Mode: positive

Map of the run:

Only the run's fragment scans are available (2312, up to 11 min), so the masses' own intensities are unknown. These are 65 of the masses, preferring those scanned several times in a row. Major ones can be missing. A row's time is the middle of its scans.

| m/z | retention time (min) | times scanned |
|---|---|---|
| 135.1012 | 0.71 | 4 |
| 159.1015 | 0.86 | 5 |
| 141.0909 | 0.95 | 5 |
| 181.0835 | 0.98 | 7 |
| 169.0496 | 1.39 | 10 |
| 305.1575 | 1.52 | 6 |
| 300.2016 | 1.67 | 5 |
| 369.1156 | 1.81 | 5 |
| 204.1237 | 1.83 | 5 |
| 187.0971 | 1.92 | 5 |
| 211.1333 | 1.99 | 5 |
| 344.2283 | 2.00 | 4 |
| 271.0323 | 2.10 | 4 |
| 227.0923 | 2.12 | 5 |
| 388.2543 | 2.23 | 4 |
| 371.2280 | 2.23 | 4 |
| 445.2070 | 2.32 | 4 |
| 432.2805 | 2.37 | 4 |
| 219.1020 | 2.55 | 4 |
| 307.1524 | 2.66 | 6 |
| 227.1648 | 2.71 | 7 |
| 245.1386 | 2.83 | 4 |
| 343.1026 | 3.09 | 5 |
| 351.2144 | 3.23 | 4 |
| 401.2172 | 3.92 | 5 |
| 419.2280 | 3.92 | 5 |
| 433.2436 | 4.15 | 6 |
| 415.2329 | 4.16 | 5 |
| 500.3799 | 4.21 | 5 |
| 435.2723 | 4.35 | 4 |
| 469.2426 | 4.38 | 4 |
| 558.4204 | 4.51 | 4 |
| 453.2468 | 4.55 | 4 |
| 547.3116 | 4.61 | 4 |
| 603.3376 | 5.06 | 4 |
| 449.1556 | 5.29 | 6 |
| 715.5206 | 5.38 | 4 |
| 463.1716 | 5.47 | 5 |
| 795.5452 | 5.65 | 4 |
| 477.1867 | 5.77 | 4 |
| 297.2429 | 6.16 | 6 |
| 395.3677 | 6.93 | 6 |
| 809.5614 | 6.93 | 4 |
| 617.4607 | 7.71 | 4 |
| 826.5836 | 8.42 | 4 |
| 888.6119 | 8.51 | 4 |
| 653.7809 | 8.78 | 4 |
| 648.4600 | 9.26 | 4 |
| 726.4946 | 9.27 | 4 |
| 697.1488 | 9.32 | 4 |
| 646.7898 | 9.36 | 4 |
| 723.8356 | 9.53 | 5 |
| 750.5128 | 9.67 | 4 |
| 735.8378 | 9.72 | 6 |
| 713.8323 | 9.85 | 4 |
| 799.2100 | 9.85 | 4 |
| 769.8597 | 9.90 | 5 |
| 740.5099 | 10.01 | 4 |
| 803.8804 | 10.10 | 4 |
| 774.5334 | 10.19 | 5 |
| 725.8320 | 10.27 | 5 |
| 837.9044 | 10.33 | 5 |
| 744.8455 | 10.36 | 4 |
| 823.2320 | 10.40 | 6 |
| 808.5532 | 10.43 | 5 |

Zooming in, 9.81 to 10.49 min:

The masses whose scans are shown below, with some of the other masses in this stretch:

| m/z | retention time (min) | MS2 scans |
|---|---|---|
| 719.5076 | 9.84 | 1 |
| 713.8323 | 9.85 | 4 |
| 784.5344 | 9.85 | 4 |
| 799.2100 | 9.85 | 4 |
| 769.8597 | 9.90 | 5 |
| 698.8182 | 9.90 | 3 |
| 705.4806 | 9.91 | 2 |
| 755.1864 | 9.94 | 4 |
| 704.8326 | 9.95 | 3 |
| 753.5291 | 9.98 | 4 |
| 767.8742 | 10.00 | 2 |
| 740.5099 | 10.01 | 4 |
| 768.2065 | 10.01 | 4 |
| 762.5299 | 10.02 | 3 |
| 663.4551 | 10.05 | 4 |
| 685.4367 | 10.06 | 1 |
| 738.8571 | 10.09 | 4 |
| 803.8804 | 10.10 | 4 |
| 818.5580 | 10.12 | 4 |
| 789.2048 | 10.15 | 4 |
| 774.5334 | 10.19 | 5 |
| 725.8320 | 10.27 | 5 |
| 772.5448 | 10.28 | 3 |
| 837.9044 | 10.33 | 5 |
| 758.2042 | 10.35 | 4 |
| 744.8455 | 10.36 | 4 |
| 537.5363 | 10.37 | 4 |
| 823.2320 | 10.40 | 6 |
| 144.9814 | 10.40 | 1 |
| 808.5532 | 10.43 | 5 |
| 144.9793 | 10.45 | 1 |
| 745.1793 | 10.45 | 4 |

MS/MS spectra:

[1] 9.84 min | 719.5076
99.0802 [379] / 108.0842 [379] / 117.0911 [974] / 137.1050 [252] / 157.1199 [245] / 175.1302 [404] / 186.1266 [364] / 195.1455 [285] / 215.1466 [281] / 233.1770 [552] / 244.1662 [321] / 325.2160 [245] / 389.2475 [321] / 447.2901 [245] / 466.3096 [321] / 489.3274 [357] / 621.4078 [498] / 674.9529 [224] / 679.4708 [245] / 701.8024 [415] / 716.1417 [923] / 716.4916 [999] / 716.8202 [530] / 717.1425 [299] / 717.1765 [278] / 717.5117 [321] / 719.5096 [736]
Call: By mass alone: 117.0911 C6H13O2+, 99.0802 C6H11O+.

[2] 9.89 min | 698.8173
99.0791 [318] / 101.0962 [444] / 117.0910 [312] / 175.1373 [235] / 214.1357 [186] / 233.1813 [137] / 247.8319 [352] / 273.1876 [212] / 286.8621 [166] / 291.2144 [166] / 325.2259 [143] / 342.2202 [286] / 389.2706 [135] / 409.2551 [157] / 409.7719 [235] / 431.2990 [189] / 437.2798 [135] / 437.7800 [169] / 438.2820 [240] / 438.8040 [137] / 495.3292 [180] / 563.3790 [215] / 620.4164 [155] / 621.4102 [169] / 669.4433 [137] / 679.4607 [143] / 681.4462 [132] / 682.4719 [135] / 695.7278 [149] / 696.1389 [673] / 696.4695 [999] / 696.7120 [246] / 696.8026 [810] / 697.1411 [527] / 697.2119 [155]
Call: By mass alone: 117.0910 C6H13O2+, 101.0962 C6H13O+.

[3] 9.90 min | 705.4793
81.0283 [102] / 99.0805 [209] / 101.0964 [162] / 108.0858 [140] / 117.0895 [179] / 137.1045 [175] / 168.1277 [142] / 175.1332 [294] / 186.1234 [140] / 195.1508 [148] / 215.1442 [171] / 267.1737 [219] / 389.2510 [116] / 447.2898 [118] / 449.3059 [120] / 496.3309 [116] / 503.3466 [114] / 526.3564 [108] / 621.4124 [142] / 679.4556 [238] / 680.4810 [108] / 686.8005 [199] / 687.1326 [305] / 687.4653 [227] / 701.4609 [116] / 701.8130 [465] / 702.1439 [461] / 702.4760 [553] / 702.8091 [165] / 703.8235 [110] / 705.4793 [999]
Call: By mass alone: 101.0964 C6H13O+, 99.0805 C6H11O+.

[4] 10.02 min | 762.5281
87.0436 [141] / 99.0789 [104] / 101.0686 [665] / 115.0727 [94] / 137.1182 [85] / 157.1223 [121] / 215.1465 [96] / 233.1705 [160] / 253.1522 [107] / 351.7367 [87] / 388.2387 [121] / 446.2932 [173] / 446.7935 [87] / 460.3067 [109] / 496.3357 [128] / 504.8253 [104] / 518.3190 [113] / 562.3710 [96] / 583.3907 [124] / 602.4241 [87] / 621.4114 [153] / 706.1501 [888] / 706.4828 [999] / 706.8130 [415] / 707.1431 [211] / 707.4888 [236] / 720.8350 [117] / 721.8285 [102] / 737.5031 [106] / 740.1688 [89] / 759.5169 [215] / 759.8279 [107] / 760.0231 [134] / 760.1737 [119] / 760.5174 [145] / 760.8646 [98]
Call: Tentative composition C40H77NO10P+. A better scan would help confirm this.

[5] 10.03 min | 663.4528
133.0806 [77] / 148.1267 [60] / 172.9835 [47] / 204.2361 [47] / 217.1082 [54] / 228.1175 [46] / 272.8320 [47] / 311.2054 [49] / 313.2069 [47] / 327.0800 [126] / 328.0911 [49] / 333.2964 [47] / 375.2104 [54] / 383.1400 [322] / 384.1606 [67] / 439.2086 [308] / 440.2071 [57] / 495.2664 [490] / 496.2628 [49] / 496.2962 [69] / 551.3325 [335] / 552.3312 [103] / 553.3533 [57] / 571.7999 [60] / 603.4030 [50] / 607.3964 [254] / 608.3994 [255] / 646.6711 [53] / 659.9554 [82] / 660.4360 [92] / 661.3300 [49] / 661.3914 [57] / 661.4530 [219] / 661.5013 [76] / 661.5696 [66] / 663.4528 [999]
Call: [M+H]+ of C42H63O4P, probably Tris(2,4-di-tert-butylphenyl)phosphate, CC(C)(C)c1ccc(OP(=O)(Oc2ccc(C(C)(C)C)cc2C(C)(C)C)Oc2ccc(C(C)(C)C)cc2C(C)(C)C)c(C(C)(C)C)c1.

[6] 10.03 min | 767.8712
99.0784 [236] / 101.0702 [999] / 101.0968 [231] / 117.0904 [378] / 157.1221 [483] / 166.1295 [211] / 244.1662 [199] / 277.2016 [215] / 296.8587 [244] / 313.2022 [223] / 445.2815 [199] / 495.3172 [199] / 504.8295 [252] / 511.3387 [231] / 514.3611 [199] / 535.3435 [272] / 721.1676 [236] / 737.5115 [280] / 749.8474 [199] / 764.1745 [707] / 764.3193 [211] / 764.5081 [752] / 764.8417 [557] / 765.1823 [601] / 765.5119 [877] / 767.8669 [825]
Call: By mass alone: 157.1221 C9H17O2+, 101.0702 C4H9N2O+.

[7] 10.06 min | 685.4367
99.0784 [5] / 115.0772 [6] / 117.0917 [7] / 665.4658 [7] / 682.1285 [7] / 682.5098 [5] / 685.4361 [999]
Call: Appears at about the same time as scan 5, and together they fit one molecule, C42H63O4P, as [M+H]+ there and [M+Na]+ here. So this ion is probably C42H63NaO4P+.

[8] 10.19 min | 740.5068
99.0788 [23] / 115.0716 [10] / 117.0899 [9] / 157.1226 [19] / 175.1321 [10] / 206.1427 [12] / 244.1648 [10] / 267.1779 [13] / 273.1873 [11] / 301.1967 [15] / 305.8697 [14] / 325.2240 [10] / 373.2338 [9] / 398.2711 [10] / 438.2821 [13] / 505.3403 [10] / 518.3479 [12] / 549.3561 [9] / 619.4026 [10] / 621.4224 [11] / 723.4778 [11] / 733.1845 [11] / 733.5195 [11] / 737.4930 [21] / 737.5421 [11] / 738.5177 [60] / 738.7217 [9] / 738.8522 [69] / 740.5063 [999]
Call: Precursor loses NH3 to 723.4778. By mass alone: 157.1226 C9H17O2+.

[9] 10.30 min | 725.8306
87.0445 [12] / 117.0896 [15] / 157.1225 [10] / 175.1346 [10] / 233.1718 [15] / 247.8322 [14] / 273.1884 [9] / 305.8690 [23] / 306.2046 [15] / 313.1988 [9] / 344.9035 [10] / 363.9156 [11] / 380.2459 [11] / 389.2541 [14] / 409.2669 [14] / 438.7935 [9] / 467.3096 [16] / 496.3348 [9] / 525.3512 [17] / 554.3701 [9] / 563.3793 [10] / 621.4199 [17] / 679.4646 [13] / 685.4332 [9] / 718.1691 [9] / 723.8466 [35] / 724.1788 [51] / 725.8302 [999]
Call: By mass alone: 157.1225 C9H17O2+, 87.0445 C4H7O2+.

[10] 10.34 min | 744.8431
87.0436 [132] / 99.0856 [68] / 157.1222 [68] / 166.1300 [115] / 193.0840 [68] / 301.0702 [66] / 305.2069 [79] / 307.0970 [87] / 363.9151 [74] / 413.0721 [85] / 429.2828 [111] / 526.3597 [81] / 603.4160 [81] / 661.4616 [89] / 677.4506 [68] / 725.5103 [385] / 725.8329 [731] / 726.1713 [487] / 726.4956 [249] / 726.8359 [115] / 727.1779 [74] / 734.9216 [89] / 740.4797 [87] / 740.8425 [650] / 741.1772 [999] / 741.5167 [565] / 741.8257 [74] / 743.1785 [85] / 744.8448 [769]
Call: By mass alone: 157.1222 C9H17O2+, 87.0436 C4H7O2+.

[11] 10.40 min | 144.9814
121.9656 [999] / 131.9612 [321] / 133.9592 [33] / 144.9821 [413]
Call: Likely inorganic or metal-containing ion. Estimated probability 0.80.

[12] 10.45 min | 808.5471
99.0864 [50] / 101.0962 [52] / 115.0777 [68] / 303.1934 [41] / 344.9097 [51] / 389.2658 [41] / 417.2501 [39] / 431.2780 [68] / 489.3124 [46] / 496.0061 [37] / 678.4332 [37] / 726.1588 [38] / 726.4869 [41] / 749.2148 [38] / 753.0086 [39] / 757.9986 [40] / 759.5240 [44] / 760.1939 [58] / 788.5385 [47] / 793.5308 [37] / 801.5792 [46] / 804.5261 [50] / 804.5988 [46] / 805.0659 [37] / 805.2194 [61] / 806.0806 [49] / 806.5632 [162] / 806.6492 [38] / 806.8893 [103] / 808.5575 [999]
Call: Precursor loses HF to 788.5385. By mass alone: 101.0962 C6H13O+.

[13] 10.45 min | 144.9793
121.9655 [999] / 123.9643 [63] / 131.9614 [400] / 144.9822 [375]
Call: Likely inorganic or metal-containing ion. Estimated probability 0.80.

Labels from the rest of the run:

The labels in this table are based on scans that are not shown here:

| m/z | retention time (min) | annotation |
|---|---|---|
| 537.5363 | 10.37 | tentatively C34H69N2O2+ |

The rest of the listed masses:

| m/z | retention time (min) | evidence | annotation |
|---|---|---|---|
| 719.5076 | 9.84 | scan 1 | unknown |
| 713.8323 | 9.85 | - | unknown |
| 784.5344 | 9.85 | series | likely an ethoxylated polymer, one of a series 44.026 Da apart in neutral mass |
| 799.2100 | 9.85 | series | likely an ethoxylated polymer, one of a series 44.026 Da apart in neutral mass |
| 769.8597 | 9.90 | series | likely an ethoxylated polymer, one of a series 44.026 Da apart in neutral mass |
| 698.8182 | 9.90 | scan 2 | unknown |
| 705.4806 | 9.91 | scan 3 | unknown |
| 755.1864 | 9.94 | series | likely an ethoxylated polymer, one of a series 44.026 Da apart in neutral mass |
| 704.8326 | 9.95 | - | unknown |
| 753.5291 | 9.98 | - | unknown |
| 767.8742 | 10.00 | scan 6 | unknown |
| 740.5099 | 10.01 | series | likely an ethoxylated polymer, one of a series 44.026 Da apart in neutral mass |
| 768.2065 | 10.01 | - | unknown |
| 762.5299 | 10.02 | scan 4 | tentatively C40H77NO10P+ |
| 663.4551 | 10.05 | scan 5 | likely Tris(2,4-di-tert-butylphenyl)phosphate, C42H63O4P [M+H]+, usually a lab contaminant |
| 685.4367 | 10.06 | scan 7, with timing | probably [M+Na]+ of the molecule that gives 663.4551 (likely Tris(2,4-di-tert-butylphenyl)phosphate), usually a lab contaminant |
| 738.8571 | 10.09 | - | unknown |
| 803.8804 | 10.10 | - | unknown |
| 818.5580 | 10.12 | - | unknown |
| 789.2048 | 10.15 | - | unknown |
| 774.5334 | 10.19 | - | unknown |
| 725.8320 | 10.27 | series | likely an ethoxylated polymer, one of a series 44.026 Da apart in neutral mass |
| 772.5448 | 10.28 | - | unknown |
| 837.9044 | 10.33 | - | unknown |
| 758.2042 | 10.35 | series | likely an ethoxylated polymer, one of a series 44.026 Da apart in neutral mass |
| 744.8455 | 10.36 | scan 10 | unknown |
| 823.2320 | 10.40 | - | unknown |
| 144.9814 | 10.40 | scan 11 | probably an inorganic or metal-containing ion |
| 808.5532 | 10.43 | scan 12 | unknown |
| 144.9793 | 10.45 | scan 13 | probably an inorganic or metal-containing ion |
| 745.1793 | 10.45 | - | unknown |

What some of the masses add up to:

- At 10.05 min, 2 masses probably come from one molecule, likely Tris(2,4-di-tert-butylphenyl)phosphate (C42H63O4P), usually a lab contaminant: 663.4551 [M+H]+ and 685.4367 [M+Na]+.